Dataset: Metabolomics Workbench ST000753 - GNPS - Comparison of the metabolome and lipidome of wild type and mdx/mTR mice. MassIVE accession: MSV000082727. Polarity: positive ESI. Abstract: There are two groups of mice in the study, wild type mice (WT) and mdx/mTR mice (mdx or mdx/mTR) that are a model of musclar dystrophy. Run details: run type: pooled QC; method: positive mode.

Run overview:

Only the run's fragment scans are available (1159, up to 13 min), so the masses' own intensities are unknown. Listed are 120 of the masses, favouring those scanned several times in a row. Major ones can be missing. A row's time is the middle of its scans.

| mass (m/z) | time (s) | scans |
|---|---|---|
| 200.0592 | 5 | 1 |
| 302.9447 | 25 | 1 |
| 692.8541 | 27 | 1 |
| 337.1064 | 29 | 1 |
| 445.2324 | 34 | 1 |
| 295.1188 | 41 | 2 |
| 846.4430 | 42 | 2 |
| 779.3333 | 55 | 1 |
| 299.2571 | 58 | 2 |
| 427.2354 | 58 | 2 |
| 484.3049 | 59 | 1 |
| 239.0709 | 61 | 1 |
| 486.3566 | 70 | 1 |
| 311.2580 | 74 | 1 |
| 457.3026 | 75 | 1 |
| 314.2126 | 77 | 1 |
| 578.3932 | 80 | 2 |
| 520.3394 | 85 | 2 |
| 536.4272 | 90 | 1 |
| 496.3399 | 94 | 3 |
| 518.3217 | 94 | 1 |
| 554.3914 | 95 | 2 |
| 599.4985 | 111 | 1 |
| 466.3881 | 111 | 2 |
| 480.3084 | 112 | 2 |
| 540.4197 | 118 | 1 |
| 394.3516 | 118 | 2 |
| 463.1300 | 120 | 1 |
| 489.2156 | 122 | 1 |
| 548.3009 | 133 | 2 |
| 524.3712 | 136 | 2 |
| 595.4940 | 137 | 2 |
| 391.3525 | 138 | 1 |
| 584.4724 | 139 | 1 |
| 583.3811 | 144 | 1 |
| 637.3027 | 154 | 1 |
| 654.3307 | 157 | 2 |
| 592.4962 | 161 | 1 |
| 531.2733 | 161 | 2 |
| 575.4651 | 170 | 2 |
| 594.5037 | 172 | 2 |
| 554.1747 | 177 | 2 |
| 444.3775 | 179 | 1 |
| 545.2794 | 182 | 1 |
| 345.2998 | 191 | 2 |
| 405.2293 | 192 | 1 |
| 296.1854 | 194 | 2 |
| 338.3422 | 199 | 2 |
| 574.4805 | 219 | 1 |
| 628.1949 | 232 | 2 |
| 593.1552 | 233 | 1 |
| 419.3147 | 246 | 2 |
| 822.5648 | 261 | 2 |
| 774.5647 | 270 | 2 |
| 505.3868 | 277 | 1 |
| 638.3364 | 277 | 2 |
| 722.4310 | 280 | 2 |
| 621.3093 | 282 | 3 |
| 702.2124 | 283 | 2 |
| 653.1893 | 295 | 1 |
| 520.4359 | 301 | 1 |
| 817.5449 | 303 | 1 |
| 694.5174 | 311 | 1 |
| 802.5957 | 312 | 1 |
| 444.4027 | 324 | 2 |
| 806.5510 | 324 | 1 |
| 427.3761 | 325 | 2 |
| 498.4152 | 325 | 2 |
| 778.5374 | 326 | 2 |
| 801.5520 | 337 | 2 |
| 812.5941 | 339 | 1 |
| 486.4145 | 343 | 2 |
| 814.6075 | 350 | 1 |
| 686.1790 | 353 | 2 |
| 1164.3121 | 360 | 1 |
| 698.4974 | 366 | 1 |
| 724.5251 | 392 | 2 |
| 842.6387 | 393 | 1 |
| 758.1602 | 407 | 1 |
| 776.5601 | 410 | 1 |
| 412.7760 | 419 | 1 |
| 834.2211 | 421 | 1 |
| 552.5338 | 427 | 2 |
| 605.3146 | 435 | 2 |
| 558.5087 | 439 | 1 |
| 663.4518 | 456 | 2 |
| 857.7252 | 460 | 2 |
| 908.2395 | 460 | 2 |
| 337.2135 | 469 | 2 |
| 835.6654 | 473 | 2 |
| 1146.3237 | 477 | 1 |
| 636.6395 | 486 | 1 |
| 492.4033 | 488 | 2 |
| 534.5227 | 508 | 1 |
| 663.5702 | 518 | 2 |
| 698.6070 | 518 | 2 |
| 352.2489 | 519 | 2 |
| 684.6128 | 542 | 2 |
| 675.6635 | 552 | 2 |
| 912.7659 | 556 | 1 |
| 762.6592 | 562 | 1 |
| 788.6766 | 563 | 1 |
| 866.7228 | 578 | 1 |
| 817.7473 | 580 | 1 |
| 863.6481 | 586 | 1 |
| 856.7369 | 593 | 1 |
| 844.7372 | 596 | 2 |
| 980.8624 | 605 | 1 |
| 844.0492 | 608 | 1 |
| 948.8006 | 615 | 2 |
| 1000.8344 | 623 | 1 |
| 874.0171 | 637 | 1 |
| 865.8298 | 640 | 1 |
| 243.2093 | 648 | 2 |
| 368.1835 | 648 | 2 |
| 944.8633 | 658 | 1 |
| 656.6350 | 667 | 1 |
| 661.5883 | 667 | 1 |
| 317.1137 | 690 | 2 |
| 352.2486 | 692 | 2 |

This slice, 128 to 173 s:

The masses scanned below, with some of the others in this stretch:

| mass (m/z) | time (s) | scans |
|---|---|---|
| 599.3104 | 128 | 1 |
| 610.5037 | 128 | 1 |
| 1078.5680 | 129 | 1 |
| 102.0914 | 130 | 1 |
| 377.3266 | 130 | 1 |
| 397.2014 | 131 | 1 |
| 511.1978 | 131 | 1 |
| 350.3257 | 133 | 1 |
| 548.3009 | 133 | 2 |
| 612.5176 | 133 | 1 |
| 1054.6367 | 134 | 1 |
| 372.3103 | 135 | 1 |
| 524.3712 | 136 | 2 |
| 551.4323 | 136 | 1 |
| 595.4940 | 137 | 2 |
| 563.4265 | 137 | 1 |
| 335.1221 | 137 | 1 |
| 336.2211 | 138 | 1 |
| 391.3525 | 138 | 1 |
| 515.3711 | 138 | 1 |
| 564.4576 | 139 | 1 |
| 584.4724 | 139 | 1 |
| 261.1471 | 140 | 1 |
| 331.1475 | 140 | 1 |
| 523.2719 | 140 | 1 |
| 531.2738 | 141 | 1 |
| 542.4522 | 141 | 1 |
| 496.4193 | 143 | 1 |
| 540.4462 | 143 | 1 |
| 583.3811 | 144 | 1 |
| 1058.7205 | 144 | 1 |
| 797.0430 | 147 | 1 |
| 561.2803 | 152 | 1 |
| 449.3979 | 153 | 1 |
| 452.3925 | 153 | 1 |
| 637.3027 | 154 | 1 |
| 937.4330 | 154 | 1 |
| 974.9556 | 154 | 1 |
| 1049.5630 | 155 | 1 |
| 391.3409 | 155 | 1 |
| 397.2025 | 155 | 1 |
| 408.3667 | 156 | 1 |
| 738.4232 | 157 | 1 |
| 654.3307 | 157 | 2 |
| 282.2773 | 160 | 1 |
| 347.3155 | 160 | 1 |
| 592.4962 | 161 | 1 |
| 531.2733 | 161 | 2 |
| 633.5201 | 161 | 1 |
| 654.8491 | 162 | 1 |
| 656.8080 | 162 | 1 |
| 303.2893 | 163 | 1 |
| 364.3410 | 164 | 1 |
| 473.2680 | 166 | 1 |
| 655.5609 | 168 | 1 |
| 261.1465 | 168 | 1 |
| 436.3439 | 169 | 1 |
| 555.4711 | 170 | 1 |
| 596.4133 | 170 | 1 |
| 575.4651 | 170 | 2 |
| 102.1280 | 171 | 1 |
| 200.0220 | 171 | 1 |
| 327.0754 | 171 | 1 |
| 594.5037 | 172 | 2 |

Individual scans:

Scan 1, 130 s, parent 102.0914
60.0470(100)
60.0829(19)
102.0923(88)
Ion formula probably C5H12NO+.

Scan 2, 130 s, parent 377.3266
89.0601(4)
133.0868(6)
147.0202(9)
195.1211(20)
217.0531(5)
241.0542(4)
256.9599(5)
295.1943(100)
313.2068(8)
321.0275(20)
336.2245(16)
Ion formula probably C21H45O5+. A better scan would help confirm this.

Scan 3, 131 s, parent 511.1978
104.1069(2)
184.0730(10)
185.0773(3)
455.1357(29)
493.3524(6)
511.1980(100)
Precursor loses C4H8 to 455.1357. By mass alone: 104.1069 C5H14NO+.

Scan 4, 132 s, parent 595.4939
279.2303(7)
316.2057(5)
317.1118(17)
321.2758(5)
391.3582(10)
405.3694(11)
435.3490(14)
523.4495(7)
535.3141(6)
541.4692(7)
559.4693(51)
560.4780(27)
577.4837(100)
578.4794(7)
Likely formula C36H66O6 ([M+H]+, ion C36H67O6+). Confidence 0.85.
Peaks:
m/z 279.2303 C18H31O2+
m/z 391.3582 C26H47O2+
m/z 435.3490 C27H47O4+ (C9H20O2 lost)
m/z 523.4495 C36H59O2+
m/z 559.4693 C36H63O4+ (2 H2O lost)
m/z 560.4780 C36H64O4+•
m/z 577.4837 C36H65O5+ (H2O lost)

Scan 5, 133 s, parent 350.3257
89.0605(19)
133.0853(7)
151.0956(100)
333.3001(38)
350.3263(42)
Tentatively 2-[2-(2-tridecoxyethoxy)ethoxy]ethanol, CCCCCCCCCCCCCOCCOCCOCCO or a related isomer (C19H40O4, [M+NH4]+). Confidence 0.51.
Peaks:
m/z 151.0956 C6H15O4+ (C13H29N lost)
m/z 333.3001 C19H41O4+ (NH3 lost)
m/z 350.3263 C19H44NO4+ (precursor)

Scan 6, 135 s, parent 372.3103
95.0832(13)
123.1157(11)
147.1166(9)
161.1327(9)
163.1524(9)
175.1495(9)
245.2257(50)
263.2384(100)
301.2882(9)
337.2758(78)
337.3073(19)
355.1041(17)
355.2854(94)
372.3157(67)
Precursor loses NH3 to 355.2854. By mass alone: 161.1327 C12H17+, 147.1166 C11H15+.

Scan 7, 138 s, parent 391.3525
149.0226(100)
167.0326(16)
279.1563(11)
Ion formula probably C21H47N2O4+. Another ion of the same compound would help confirm this.

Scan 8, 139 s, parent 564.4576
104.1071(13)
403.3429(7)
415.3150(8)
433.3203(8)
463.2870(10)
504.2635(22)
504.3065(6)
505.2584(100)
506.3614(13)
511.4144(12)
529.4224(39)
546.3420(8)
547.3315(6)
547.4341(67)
Precursor loses H2O + NH3 to 529.4224. By mass alone: 104.1071 C5H14NO+.

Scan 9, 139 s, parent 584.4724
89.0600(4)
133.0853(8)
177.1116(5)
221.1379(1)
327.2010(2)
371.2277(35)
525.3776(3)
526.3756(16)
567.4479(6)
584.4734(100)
Tentatively CCCCCCCCCCCCCCOCCOCCOCCOCCOCCOCCOCCOCCO or a related isomer (C30H62O9, [M+NH4]+). Confidence 0.51. Likely class: Organooxygen compounds.
Possible structures for C30H62O9 [M+NH4]+ (probability):
CCCCCCCCCCCCCCOCCOCCOCCOCCOCCOCCOCCOCCO (0.39)
CCCCCCCCCCCCC(C)OCCOCCOCCOCCOCCOCCOCCOCCO (in silico) (0.05)
something else (0.56)
Peaks:
m/z 89.0600 C4H9O2+
m/z 133.0853 C6H13O3+
m/z 177.1116 C8H17O4+
m/z 221.1379 C10H21O5+
m/z 327.2010 C14H31O8+
m/z 371.2277 C16H35O9+
m/z 567.4479 C30H63O9+ (NH3 lost)
m/z 584.4734 C30H66NO9+ (precursor)

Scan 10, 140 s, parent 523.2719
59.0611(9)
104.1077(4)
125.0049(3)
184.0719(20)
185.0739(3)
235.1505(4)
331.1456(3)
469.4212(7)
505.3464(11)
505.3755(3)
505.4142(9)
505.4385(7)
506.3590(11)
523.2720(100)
By mass alone: 104.1077 C5H14NO+, 59.0611 C2H7N2+. Commonly read as 104.1077 (choline), though other structures fit.

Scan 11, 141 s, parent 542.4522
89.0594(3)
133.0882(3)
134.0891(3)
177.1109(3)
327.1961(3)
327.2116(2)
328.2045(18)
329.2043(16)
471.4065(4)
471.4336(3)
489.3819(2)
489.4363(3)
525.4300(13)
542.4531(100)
Ion formula probably C28H62NO8+. The selected precursor is its M+2 isotope peak.

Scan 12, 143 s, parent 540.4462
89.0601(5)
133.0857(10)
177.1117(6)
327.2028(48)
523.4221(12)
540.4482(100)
Likely formula C28H58O8 ([M+NH4]+, ion C28H62NO8+). Confidence 0.87.
Possible structures for C28H58O8 [M+NH4]+ (probability):
CCCCCCCCCCCCCCOCCOCCOCCOCCOCCOCCOCCO (0.26)
CCCCCCCCCCCCC(C)OCCOCCOCCOCCOCCOCCOCCO (in silico) (0.06)
something else (0.68)
Peaks:
m/z 327.2028 C14H31O8+
m/z 523.4221 C28H59O8+ (NH3 lost)
m/z 540.4482 C28H62NO8+ (precursor)

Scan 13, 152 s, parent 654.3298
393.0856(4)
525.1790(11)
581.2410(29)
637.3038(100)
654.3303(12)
[M+NH4]+ of C33H50O8P2; best candidate, uncertain: CC(C)(C)c1ccc(OP2(=O)OCC3(CO2)COP(=O)(Oc2ccc(C(C)(C)C)cc2C(C)(C)C)OC3)c(C(C)(C)C)c1. Confidence 0.63.
Possible structures for C33H50O8P2 [M+NH4]+ (probability):
CC(C)(C)c1ccc(OP2(=O)OCC3(CO2)COP(=O)(Oc2ccc(C(C)(C)C)cc2C(C)(C)C)OC3)c(C(C)(C)C)c1 (0.63)
something else (0.37)
Peaks:
m/z 393.0856 C15H23O8P2+
m/z 525.1790 C25H35O8P2+ (C8H19N lost)
m/z 581.2410 C29H43O8P2+ (C4H11N lost)
m/z 637.3038 C33H51O8P2+ (NH3 lost)
m/z 654.3303 C33H54NO8P2+ (precursor)

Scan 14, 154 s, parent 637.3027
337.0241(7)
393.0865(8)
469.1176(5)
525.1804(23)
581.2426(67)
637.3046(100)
Appears at about the same time as scan 13, and together they fit one molecule, C33H50O8P2, as [M+NH4]+ there and [M+H]+ here. The ion is then C33H51O8P2+.
Peaks:
m/z 393.0865 C15H23O8P2+
m/z 469.1176 C21H27O8P2+ (C12H24 lost)
m/z 525.1804 C25H35O8P2+ (C8H16 lost)
m/z 581.2426 C29H43O8P2+ (C4H8 lost)
m/z 637.3046 C33H51O8P2+ (precursor)

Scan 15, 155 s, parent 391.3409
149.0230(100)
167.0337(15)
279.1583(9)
The ion is C22H47O5+. Another ion of the same compound would help confirm this.

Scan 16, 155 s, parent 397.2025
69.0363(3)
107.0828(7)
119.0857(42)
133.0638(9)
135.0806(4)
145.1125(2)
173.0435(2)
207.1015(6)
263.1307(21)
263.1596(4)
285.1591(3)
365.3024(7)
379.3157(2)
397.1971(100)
By mass alone: 135.0806 C9H11O+, 119.0857 C9H11+.

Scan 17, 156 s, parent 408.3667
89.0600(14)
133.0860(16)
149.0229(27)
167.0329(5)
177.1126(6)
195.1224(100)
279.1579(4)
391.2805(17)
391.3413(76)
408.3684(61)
Tentatively 2-[2-[2-(2-tetradecoxyethoxy)ethoxy]ethoxy]ethanol, CCCCCCCCCCCCCCOCCOCCOCCOCCO or a related isomer (C22H46O5, [M+NH4]+). Confidence 0.62.
Peaks:
m/z 195.1224 C8H19O5+
m/z 391.3413 C22H47O5+ (NH3 lost)
m/z 408.3684 C22H50NO5+ (precursor)

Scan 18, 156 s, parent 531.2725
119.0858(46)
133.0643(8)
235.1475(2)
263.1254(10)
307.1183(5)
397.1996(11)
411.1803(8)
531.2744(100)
Candidate ion formulas, none certain: C29H40KN4O3+ 0.60. Top candidate: [M+K]+ of C29H40N4O3. If C29H40KN4O3+: fragments: 411.1803 C20H28KN4O3+, 397.1996 C20H30KN4O2+, 307.1183 C17H15N4O2+, 263.1254 C11H20KN4O+, 235.1475 C18H19+, 133.0643 C9H9O+, 119.0858 C9H11+.

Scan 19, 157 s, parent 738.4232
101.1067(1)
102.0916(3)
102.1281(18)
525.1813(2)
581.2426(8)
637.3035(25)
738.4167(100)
Candidate ion formulas, none certain: C35H64NO15+ 0.10. By mass alone: 102.1281 C6H16N+, 102.0916 C5H12NO+, 101.1067 C5H13N2+.

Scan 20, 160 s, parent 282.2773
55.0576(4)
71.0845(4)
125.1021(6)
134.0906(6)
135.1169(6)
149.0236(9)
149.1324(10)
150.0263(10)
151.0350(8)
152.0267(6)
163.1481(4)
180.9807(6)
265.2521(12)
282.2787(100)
Not annotated.

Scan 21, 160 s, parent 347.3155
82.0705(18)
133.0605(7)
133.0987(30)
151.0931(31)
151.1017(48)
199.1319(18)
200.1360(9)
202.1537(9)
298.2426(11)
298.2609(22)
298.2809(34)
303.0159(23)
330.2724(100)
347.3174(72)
The ion is C20H43O4+. Another ion of the same compound would help confirm this.

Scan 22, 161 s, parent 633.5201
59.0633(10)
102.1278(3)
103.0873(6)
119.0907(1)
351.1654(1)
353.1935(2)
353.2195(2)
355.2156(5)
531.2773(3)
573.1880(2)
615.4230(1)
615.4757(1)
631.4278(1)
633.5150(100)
By mass alone: 103.0873 C4H11N2O+, 102.1278 C6H16N+.

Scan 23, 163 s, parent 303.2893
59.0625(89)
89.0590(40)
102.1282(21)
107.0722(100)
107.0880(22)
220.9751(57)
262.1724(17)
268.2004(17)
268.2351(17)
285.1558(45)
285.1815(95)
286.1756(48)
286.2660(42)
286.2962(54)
By mass alone: 102.1282 C6H16N+, 89.0590 C4H9O2+. Commonly read as 89.0590 (polyethylene glycol unit), though other structures fit.

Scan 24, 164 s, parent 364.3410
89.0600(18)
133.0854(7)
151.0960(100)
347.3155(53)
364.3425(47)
Likely 2-[2-(2-tetradecoxyethoxy)ethoxy]ethanol, CCCCCCCCCCCCCCOCCOCCOCCO or a close isomer (C20H42O4, [M+NH4]+). Confidence 0.72. Likely class: Organooxygen compounds.
Peaks:
m/z 151.0960 C6H15O4+
m/z 347.3155 C20H43O4+ (NH3 lost)
m/z 364.3425 C20H46NO4+ (precursor)

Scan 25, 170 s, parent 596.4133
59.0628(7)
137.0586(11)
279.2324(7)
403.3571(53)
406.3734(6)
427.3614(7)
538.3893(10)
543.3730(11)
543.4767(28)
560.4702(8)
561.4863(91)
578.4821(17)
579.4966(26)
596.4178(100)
Ion formula probably C33H58NO8+.

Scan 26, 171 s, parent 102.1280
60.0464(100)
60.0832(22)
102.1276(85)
Ion formula probably C6H16N+.

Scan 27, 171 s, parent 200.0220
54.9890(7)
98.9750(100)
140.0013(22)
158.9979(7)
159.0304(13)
Probably not a sample metabolite as such: calcium adduct ion, CaC6H10NO4+. Confidence 0.80.

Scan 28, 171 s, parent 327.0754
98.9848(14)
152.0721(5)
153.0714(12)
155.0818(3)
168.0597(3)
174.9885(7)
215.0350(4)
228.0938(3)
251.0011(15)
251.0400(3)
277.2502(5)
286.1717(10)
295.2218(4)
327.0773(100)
Not annotated.

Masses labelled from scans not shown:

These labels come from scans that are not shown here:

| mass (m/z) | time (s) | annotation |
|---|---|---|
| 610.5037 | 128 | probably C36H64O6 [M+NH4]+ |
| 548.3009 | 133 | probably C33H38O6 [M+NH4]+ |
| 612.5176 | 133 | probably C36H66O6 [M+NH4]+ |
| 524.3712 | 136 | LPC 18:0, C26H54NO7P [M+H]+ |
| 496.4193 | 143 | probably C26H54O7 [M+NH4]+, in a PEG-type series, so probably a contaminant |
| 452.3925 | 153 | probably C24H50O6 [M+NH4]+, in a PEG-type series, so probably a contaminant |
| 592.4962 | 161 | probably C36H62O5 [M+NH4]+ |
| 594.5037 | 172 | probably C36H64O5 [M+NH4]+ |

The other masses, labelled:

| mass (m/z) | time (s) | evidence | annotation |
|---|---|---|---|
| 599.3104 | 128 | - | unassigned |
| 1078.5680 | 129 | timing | probably [2M+NH4]+ of the molecule that gives 548.3009 (C33H38O6) |
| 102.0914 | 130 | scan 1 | tentatively C5H12NO+ |
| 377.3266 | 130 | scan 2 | tentatively C21H45O5+ |
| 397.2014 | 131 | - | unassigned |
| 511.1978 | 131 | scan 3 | unassigned |
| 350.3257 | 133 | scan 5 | tentatively 2-[2-(2-tridecoxyethoxy)ethoxy]ethanol or an isomer, C19H40O4 [M+NH4]+, usually a lab contaminant |
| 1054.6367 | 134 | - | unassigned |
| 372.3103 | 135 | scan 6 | unassigned |
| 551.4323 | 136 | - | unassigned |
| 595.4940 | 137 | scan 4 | probably C36H66O6 [M+H]+ |
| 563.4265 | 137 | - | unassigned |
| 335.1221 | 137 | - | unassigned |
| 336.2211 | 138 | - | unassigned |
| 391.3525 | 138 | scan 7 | tentatively C21H47N2O4+ |
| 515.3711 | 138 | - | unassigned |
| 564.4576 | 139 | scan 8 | unassigned |
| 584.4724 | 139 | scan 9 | tentatively CCCCCCCCCCCCCCOCCOCCOCCOCCOCCOCCOCCOCCO or an isomer, C30H62O9 [M+NH4]+, usually a lab contaminant |
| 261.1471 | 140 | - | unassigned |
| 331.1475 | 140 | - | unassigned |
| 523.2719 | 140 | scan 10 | unassigned |
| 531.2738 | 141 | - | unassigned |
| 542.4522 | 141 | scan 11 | perhaps an isotope peak of C28H62NO8+ |
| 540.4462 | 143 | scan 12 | probably C28H58O8 [M+NH4]+, in a PEG-type series, so probably a contaminant |
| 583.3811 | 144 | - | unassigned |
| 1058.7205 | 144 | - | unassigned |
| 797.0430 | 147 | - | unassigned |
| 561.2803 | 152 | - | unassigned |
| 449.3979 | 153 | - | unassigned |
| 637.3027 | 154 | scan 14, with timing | probably [M+H]+ of the molecule that gives 654.3307 (C33H50O8P2), usually a lab contaminant |
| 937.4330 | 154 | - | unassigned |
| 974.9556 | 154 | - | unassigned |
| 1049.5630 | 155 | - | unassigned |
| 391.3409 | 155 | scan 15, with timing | probably [M+H]+ of the molecule that gives 408.3667 (C22H46O5), usually a lab contaminant |
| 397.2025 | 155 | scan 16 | unassigned |
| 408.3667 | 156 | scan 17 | tentatively 2-[2-[2-(2-tetradecoxyethoxy)ethoxy]ethoxy]ethanol or an isomer, C22H46O5 [M+NH4]+, usually a lab contaminant |
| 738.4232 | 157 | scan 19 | unassigned |
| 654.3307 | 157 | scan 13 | tentatively CC(C)(C)c1ccc(OP2(=O)OCC3(CO2)COP(=O)(Oc2ccc(C(C)(C)C)cc2C(C)(C)C)OC3)c(C(C)(C)C)c1, C33H50O8P2 [M+NH4]+, usually a lab contaminant |
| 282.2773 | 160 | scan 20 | unassigned |
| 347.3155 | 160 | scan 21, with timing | probably [M+H]+ of the molecule that gives 364.3410 (likely 2-[2-(2-tetradecoxyethoxy)ethoxy]ethanol or an isomer), usually a lab contaminant |
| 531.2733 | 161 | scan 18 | unassigned |
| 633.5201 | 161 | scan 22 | unassigned |
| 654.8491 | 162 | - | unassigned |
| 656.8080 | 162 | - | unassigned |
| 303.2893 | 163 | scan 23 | unassigned |
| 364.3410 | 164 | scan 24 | likely 2-[2-(2-tetradecoxyethoxy)ethoxy]ethanol or an isomer, C20H42O4 [M+NH4]+, usually a lab contaminant |
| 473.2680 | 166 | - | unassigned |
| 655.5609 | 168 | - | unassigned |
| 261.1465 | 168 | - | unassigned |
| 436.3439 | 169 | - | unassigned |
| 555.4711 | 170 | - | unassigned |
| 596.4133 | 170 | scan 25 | tentatively C33H58NO8+ |
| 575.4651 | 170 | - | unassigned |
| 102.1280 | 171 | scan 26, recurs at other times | tentatively C6H16N+ (perhaps background, or a peak's tail) |
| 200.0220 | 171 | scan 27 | probably a calcium adduct ion |
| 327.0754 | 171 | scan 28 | unassigned |

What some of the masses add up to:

- At 133 s, 2 masses probably come from one molecule, C33H38O6: 548.3009 [M+NH4]+ and 1078.5680 [2M+NH4]+.
- At 156 s, 2 masses probably come from one molecule, tentatively 2-[2-[2-(2-tetradecoxyethoxy)ethoxy]ethoxy]ethanol or an isomer (C22H46O5), usually a lab contaminant: 408.3667 [M+NH4]+ and 391.3409 [M+H]+.
- At 157 s, 2 masses probably come from one molecule, tentatively CC(C)(C)c1ccc(OP2(=O)OCC3(CO2)COP(=O)(Oc2ccc(C(C)(C)C)cc2C(C)(C)C)OC3)c(C(C)(C)C)c1 (C33H50O8P2), usually a lab contaminant: 654.3307 [M+NH4]+ and 637.3027 [M+H]+.
- At 164 s, 2 masses probably come from one molecule, likely 2-[2-(2-tetradecoxyethoxy)ethoxy]ethanol or an isomer (C20H42O4), usually a lab contaminant: 364.3410 [M+NH4]+ and 347.3155 [M+H]+.